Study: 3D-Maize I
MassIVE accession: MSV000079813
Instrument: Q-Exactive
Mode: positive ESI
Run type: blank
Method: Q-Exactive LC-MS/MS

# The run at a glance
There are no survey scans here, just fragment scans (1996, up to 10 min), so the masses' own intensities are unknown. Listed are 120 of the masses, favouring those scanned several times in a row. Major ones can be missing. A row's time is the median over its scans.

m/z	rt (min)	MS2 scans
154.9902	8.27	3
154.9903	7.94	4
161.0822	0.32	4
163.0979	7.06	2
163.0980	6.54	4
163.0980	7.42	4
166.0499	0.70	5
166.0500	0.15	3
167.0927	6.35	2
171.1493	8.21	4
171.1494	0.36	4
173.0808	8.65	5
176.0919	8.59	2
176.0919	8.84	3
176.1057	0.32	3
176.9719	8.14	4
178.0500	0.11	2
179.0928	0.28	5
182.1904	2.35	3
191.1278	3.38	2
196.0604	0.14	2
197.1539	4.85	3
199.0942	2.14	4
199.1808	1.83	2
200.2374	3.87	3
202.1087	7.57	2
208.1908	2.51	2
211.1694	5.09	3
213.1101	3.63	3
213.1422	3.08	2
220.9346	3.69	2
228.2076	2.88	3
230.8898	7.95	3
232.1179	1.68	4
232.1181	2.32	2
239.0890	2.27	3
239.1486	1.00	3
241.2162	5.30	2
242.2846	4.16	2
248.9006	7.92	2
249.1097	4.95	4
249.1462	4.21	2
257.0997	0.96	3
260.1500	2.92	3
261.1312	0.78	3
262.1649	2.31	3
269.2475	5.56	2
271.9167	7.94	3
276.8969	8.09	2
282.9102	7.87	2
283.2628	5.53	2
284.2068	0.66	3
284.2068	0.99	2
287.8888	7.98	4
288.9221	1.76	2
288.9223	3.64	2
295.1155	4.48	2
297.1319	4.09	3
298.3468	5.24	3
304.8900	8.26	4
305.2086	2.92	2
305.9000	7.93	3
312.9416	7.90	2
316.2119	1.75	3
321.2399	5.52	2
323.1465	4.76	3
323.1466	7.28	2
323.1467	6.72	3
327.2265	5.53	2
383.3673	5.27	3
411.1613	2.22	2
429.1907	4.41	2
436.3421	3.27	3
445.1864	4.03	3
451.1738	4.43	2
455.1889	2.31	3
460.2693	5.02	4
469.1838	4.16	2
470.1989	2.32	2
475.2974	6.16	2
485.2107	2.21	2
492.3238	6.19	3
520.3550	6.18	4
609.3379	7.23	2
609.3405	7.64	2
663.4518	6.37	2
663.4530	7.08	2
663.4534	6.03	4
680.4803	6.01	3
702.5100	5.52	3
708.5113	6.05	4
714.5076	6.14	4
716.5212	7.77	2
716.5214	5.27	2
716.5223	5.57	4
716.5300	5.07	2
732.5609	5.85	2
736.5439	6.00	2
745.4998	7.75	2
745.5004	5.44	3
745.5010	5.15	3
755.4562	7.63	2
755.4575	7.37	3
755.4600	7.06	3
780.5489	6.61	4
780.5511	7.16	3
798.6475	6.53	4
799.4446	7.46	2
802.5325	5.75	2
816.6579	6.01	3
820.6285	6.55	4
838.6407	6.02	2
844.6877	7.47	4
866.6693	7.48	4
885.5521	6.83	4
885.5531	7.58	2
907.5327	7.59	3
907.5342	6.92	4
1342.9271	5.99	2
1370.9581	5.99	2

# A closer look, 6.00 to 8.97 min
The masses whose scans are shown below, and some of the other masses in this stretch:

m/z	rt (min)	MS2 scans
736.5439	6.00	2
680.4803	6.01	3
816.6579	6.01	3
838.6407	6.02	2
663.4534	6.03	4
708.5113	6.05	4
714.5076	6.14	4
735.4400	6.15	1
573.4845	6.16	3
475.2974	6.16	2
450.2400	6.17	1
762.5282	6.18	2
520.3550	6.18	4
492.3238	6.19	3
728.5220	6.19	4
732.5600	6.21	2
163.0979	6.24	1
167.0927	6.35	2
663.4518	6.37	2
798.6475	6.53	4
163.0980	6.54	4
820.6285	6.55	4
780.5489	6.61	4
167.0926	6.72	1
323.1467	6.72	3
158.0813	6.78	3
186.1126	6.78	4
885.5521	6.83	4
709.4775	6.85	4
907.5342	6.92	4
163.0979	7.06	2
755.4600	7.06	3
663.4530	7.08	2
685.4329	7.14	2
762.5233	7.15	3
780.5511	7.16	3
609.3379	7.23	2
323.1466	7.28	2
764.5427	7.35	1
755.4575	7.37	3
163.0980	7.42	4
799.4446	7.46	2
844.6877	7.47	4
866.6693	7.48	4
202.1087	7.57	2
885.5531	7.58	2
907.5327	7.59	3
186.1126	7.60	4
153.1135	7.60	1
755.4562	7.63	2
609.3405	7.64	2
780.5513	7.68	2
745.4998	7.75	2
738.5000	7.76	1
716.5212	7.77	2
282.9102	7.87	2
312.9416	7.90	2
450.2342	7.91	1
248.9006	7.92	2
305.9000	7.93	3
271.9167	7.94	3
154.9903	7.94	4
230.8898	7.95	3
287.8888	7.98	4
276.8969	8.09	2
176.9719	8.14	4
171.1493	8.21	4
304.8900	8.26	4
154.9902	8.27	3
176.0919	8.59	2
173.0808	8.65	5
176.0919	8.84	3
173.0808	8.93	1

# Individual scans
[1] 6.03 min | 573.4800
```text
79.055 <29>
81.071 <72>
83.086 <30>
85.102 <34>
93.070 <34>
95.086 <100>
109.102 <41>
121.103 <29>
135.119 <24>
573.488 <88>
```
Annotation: Low-mass fragments fit 109.102 C8H13+, 95.086 C7H11+, 93.070 C7H9+, 85.102 C6H13+, 83.086 C6H11+, 81.071 C6H9+, 79.055 C6H7+.

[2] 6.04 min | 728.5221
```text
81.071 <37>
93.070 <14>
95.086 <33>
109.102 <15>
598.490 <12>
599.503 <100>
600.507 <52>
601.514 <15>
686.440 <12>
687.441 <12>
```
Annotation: Best ion formula, uncertain: C40H75NO8P+.
Peak assignments: 109.102 C8H13+ | 95.086 C7H11+ | 93.070 C7H9+ | 81.071 C6H9+

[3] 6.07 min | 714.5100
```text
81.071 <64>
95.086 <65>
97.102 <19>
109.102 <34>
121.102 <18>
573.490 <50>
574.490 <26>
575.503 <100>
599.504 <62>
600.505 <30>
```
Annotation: Lipid: PE 34:3 (C39H72NO8P, [M+H]+).
Peak assignments: 573.490 C37H65O4+ | 121.102 C9H13+ | 109.102 C8H13+ | 97.102 C7H13+ | 95.086 C7H11+ | 81.071 C6H9+

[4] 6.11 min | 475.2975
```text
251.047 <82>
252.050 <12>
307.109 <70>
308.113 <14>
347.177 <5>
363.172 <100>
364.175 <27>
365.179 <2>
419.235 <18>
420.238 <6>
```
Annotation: Likely formula C28H43O4P ([M+H]+, ion C28H44O4P+). Likely class: Organic phosphoric acids and derivatives.
Peak assignments: 419.235 C24H36O4P+ (C4H8 lost) | 363.172 C20H28O4P+ | 347.177 C20H28O3P+ | 307.109 C16H20O4P+ | 251.047 C12H12O4P+

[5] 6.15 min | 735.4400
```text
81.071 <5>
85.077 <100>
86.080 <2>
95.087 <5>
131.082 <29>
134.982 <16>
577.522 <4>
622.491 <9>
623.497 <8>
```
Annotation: Low-mass fragments fit 131.082 C5H11N2O2+, 85.077 C4H9N2+.

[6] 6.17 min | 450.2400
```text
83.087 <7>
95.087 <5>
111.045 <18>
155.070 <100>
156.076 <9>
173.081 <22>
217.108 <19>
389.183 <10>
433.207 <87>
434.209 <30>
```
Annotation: Low-mass fragments fit 111.045 C6H7O2+.

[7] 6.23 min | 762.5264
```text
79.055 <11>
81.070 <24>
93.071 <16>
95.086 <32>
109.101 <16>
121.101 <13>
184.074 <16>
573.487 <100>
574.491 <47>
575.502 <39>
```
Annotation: Fragments are those of a phosphatidylglycerol (or its isomer BMP). Mass fits PG 34:3, C40H73O10P, as [M+NH4]+.
Peak assignments: 121.101 C9H13+ | 109.101 C8H13+ | 95.086 C7H11+ | 81.070 C6H9+ | 79.055 C6H7+

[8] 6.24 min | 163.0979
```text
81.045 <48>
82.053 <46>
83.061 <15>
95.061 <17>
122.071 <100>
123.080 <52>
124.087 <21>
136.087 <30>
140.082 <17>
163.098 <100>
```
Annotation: Ion formula C8H11N4+; adduct and structure open.
Peak assignments: 163.098 C8H11N4+ (precursor) | 136.087 C7H10N3+ (HCN lost) | 124.087 C6H10N3+ (C2HN lost) | 123.080 C6H9N3+• | 122.071 C6H8N3+ (C2H3N lost) | 95.061 C5H7N2+ (C3H4N2 lost) | 83.061 C4H7N2+ (C4H4N2 lost) | 81.045 C4H5N2+ (C4H6N2 lost)

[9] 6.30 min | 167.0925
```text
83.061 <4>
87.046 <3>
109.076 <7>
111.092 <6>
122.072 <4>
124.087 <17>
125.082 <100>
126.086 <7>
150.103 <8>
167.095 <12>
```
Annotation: Likely formula C7H10N4O ([M+H]+, ion C7H11N4O+). Likely class: Organonitrogen compounds.
Possible structures for C7H10N4O [M+H]+ (probability): CC(=O)Nc1nc(C)nc(C)n1 (in silico) 0.06 | CC(=O)Nc1nnc(C)c(C)n1 (in silico) 0.05 | N-[6-(methylamino)pyrimidin-4-yl]acetamide, CNc1cc(NC(C)=O)ncn1 0.04 | none of these 0.85
Peak assignments: 167.095 C7H11N4O+ (precursor) | 125.082 C5H9N4+ (C2H2O lost) | 124.087 C6H10N3+ (HNCO lost) | 111.092 C6H11N2+ (CN2O lost) | 109.076 C6H9N2+ (CH2N2O lost)

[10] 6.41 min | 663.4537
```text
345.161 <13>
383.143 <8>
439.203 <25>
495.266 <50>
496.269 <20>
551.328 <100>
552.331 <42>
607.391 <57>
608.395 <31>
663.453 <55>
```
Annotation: C42H63O4P, seen as [M+H]+. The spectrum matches Tris(2,4-di-tert-butylphenyl)phosphate, CC(C)(C)c1ccc(OP(=O)(Oc2ccc(C(C)(C)C)cc2C(C)(C)C)Oc2ccc(C(C)(C)C)cc2C(C)(C)C)c(C(C)(C)C)c1 (MSI level 2). A positional isomer or stereoisomer could give the same spectrum.
Peak assignments: 663.453 C42H64O4P+ (precursor) | 607.391 C38H56O4P+ (C4H8 lost) | 551.328 C34H48O4P+ | 495.266 C30H40O4P+ | 383.143 C22H24O4P+

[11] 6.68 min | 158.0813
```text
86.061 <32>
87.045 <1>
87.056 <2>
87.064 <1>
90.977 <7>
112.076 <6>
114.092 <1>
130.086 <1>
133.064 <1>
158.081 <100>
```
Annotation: Ion formula C7H12NO3+; adduct and structure open.
Peak assignments: 158.081 C7H12NO3+ (precursor) | 130.086 C6H12NO2+ (CO lost) | 112.076 C6H10NO+ (CH2O2 lost) | 86.061 C4H8NO+ (C3H4O2 lost)

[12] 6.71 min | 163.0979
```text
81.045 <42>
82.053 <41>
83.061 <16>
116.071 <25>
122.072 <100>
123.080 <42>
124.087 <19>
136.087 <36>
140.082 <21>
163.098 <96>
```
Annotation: Ion formula C8H11N4+; adduct and structure open.
Peak assignments: 163.098 C8H11N4+ (precursor) | 136.087 C7H10N3+ (HCN lost) | 124.087 C6H10N3+ (C2HN lost) | 123.080 C6H9N3+• | 122.072 C6H8N3+ (C2H3N lost) | 83.061 C4H7N2+ (C4H4N2 lost) | 81.045 C4H5N2+ (C4H6N2 lost)

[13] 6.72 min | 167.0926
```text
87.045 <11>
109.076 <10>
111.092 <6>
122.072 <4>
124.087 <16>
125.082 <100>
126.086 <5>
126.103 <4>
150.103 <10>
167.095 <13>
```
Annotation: Likely formula C7H10N4O ([M+H]+, ion C7H11N4O+). Likely class: Organonitrogen compounds.
Possible structures for C7H10N4O [M+H]+ (probability): CC(=O)Nc1nc(C)nc(C)n1 (in silico) 0.06 | CC(=O)Nc1nnc(C)c(C)n1 (in silico) 0.05 | N-[6-(methylamino)pyrimidin-4-yl]acetamide, CNc1cc(NC(C)=O)ncn1 0.04 | none of these 0.85
Peak assignments: 167.095 C7H11N4O+ (precursor) | 125.082 C5H9N4+ (C2H2O lost) | 124.087 C6H10N3+ (HNCO lost) | 122.072 C6H8N3+ (CH3NO lost) | 111.092 C6H11N2+ (CN2O lost) | 109.076 C6H9N2+ (CH2N2O lost)

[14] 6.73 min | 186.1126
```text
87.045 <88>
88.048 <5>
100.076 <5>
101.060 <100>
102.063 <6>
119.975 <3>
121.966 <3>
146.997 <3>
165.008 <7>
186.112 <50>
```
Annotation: Ion formula C9H16NO3+; adduct and structure open.
Peak assignments: 186.112 C9H16NO3+ (precursor) | 101.060 C5H9O2+ (C4H7NO lost) | 100.076 C5H10NO+ (C4H6O2 lost) | 87.045 C4H7O2+ (C5H9NO lost)

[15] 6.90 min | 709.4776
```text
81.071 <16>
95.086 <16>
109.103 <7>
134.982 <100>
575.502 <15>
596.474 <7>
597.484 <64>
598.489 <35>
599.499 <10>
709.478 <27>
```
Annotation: Likely formula C38H71O8P ([M+Na]+, ion C38H71NaO8P+).
Peak assignments: 709.478 C38H71NaO8P+ (precursor) | 575.502 C35H68NaO4+ | 134.982 CH5NaO4P+ | 95.086 C7H11+ | 81.071 C6H9+

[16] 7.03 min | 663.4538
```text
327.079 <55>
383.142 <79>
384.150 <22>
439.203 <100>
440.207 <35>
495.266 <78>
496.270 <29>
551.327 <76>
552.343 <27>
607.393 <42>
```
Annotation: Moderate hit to Tris(2,4-di-tert-butylphenyl)phosphate, CC(C)(C)c1cc(C(C)(C)C)ccc1OP(=O)(Oc1ccc(C(C)(C)C)cc1C(C)(C)C)Oc1ccc(C(C)(C)C)cc1C(C)(C)C; C42H63O4P as [M+H]+. The formula is firmer than the structure. Belongs to Organic acids and derivatives > Organic phosphoric acids and derivatives.
Peak assignments: 607.393 C38H56O4P+ (C4H8 lost) | 495.266 C30H40O4P+ | 439.203 C26H32O4P+ | 384.150 C22H25O4P+• | 383.142 C22H24O4P+ | 327.079 C18H16O4P+

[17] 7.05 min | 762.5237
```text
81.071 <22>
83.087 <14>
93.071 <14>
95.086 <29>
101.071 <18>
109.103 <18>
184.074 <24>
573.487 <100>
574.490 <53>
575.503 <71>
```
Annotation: Best ion formula, uncertain: C38H78NNaO10P+. This ion alone may not settle the call.
Peak assignments: 575.503 C35H68NaO4+ | 95.086 C7H11+ | 81.071 C6H9+

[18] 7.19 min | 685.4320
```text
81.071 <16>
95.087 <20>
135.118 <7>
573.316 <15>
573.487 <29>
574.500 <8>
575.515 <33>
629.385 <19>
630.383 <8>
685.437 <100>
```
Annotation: Appears at about the same time as scan 16, and together they fit one molecule, C42H63O4P, as [M+H]+ there and [M+Na]+ here. So this ion is probably C42H63NaO4P+.

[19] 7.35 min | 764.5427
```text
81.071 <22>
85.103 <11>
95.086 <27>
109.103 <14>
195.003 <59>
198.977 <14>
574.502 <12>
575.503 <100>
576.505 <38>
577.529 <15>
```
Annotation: Fragments are those of a phosphatidylglycerol (or its isomer BMP). Mass fits PG 34:2, C40H75O10P, as [M+NH4]+. Sum composition; the individual chains are not resolved.
Peak assignments: 575.503 C37H67O4+ | 95.086 C7H11+ | 81.071 C6H9+

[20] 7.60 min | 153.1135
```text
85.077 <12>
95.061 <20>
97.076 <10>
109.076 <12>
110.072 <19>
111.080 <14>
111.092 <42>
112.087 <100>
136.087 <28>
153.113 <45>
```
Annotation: Ion formula C7H13N4+; adduct and structure open.
Peak assignments: 153.113 C7H13N4+ (precursor) | 136.087 C7H10N3+ (NH3 lost) | 112.087 C5H10N3+ (C2H3N lost) | 111.092 C6H11N2+ (CH2N2 lost) | 110.072 C5H8N3+ (C2H5N lost) | 109.076 C6H9N2+ (CH4N2 lost) | 97.076 C5H9N2+ (C2H4N2 lost) | 95.061 C5H7N2+ (C2H6N2 lost) | 85.077 C4H9N2+ (C3H4N2 lost)

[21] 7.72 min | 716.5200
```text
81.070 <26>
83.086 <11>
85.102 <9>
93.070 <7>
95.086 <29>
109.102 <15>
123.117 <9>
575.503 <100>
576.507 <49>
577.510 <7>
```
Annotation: [M+H]+ of PE 34:2, C39H74NO8P (rule-based lipid annotation).
Peak assignments: 575.503 C37H67O4+ | 123.117 C9H15+ | 109.102 C8H13+ | 95.086 C7H11+ | 93.070 C7H9+ | 85.102 C6H13+ | 83.086 C6H11+ | 81.070 C6H9+

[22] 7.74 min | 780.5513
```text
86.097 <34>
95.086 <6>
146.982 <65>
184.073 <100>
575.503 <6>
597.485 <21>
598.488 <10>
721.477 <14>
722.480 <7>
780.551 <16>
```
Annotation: Ion formula C42H80NNaO8P+; adduct and structure open. Likely class: Glycerophospholipids.
Peak assignments: 780.551 C42H80NNaO8P+ (precursor) | 146.982 C2H5NaO4P+ | 95.086 C7H11+ | 86.097 C5H12N+

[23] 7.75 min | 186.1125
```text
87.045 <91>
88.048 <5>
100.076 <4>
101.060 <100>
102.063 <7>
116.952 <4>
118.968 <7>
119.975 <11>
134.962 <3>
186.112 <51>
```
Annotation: Ion formula C9H16NO3+; adduct and structure open.
Peak assignments: 186.112 C9H16NO3+ (precursor) | 101.060 C5H9O2+ (C4H7NO lost) | 100.076 C5H10NO+ (C4H6O2 lost) | 87.045 C4H7O2+ (C5H9NO lost)

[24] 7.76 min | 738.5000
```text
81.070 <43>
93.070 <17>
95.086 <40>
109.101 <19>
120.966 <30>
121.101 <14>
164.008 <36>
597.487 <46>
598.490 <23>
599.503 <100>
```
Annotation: Likely formula C39H74NO8P ([M+Na]+, ion C39H74NNaO8P+).
Peak assignments: 599.503 C37H68NaO4+ | 597.487 C37H66NaO4+ | 164.008 C2H8NNaO4P+ | 121.101 C9H13+ | 109.101 C8H13+ | 95.086 C7H11+ | 93.070 C7H9+ | 81.070 C6H9+

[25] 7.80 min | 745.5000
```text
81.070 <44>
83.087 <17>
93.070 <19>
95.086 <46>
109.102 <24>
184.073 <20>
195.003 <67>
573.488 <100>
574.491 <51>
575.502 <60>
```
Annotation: Likely formula C40H73O10P ([M+H]+, ion C40H74O10P+). Likely class: Glycerophospholipids.
Peak assignments: 573.488 C37H65O4+ | 109.102 C8H13+ | 95.086 C7H11+ | 93.070 C7H9+ | 81.070 C6H9+

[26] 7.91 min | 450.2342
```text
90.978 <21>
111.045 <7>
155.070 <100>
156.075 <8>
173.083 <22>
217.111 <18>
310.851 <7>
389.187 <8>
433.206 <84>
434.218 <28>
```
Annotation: Ion formula C20H36NO10+; adduct and structure open. Likely class: Carboxylic acids and derivatives.
Peak assignments: 434.218 C20H34O10+• | 217.111 C13H15NO2+• | 173.083 C11H11NO+• | 155.070 C8H11O3+ | 111.045 C6H7O2+

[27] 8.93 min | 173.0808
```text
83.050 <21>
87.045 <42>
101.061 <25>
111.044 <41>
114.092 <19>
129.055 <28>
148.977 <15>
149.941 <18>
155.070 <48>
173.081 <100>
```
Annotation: Ion formula C8H13O4+; adduct and structure open.
Peak assignments: 173.081 C8H13O4+ (precursor) | 155.070 C8H11O3+ (H2O lost) | 129.055 C6H9O3+ (C2H4O lost) | 111.044 C6H7O2+ (C2H6O2 lost) | 87.045 C4H7O2+ (C4H6O2 lost) | 83.050 C5H7O+ (C3H6O3 lost)

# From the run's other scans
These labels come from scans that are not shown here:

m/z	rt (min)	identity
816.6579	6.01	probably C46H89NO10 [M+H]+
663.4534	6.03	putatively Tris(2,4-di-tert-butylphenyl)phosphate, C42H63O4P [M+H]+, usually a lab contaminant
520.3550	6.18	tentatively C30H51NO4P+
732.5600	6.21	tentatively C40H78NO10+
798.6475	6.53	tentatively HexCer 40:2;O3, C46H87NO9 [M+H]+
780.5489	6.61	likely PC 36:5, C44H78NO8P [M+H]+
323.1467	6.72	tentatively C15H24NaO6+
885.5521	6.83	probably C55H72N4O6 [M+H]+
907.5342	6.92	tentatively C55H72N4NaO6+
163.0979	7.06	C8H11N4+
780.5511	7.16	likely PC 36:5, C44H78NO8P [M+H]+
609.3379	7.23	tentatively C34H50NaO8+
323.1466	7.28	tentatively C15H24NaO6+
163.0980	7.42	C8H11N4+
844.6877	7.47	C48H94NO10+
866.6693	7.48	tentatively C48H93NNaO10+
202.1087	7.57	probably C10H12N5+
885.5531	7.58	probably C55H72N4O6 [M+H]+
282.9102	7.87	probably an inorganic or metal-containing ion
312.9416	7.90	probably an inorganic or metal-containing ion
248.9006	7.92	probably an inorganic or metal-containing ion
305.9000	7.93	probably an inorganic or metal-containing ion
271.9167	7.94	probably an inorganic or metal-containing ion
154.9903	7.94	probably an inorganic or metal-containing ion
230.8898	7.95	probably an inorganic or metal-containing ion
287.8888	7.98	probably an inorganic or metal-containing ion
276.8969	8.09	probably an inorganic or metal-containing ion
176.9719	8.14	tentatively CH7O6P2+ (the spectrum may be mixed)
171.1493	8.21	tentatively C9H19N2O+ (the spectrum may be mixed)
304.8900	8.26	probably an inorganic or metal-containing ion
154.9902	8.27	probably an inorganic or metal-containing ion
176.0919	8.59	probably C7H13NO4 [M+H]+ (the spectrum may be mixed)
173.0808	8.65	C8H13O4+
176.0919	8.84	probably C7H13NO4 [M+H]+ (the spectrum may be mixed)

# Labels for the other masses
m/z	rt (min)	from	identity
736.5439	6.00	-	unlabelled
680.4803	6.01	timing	probably [M+NH4]+ of the molecule that gives 663.4534 (putatively Tris(2,4-di-tert-butylphenyl)phosphate), usually a lab contaminant
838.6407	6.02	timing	probably [M+Na]+ of the molecule that gives 816.6579 (C46H89NO10)
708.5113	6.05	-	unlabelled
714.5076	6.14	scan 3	PE 34:3, C39H72NO8P [M+H]+
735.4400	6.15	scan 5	unlabelled
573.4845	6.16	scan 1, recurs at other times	unlabelled (perhaps background, or a peak's tail)
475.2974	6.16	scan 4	probably C28H43O4P [M+H]+
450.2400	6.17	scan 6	unlabelled
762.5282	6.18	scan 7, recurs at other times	PG 34:3 or its isomer BMP, C40H73O10P [M+NH4]+ (perhaps background, or a peak's tail)
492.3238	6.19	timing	probably [M+NH4]+ of the molecule that gives 475.2974 (C28H43O4P)
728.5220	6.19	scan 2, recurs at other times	tentatively C40H75NO8P+ (perhaps background, or a peak's tail)
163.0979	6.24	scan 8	C8H11N4+
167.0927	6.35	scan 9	probably C7H10N4O [M+H]+
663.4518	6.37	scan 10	putatively Tris(2,4-di-tert-butylphenyl)phosphate, C42H63O4P [M+H]+, usually a lab contaminant
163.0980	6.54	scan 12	C8H11N4+
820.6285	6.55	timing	probably [M+Na]+ of the molecule that gives 798.6475 (tentatively HexCer 40:2;O3)
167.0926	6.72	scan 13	probably C7H10N4O [M+H]+
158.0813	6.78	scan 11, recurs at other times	C7H12NO3+ (perhaps background, or a peak's tail)
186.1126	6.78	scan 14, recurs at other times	C9H16NO3+ (perhaps background, or a peak's tail)
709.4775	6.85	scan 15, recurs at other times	probably C38H71O8P [M+Na]+ (perhaps background, or a peak's tail)
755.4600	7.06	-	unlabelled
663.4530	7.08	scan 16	tentatively Tris(2,4-di-tert-butylphenyl)phosphate or an isomer, C42H63O4P [M+H]+, usually a lab contaminant
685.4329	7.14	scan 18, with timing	probably [M+Na]+ of the molecule that gives 663.4530 (tentatively Tris(2,4-di-tert-butylphenyl)phosphate or an isomer), usually a lab contaminant
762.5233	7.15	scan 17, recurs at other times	tentatively C38H78NNaO10P+ (perhaps background, or a peak's tail)
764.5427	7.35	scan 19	PG 34:2 or its isomer BMP, C40H75O10P [M+NH4]+
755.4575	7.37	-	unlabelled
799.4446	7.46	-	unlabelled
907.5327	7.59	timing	probably [M+Na]+ of the molecule that gives 885.5531 (C55H72N4O6)
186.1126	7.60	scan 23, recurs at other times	C9H16NO3+ (perhaps background, or a peak's tail)
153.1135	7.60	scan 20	C7H13N4+
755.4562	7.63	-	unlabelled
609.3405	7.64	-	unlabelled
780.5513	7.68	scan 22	C42H80NNaO8P+
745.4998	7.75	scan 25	probably C40H73O10P [M+H]+
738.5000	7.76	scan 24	probably C39H74NO8P [M+Na]+
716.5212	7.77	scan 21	PE 34:2, C39H74NO8P [M+H]+
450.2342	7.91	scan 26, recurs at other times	C20H36NO10+ (perhaps background, or a peak's tail)
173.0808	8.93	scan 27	C8H13O4+

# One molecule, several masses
- At 6.01 min, 2 masses probably come from one molecule, C46H89NO10: 816.6579 [M+H]+ and 838.6407 [M+Na]+.
- At 6.03 min, 2 masses probably come from one molecule, putatively Tris(2,4-di-tert-butylphenyl)phosphate (C42H63O4P), usually a lab contaminant: 663.4534 [M+H]+ and 680.4803 [M+NH4]+.
- At 6.16 min, 2 masses probably come from one molecule, C28H43O4P: 475.2974 [M+H]+ and 492.3238 [M+NH4]+.
- At 6.53 min, 2 masses probably come from one molecule, tentatively HexCer 40:2;O3 (C46H87NO9): 798.6475 [M+H]+ and 820.6285 [M+Na]+.
- At 7.08 min, 2 masses probably come from one molecule, tentatively Tris(2,4-di-tert-butylphenyl)phosphate or an isomer (C42H63O4P), usually a lab contaminant: 663.4530 [M+H]+ and 685.4329 [M+Na]+.
- At 7.58 min, 2 masses probably come from one molecule, C55H72N4O6: 885.5531 [M+H]+ and 907.5327 [M+Na]+.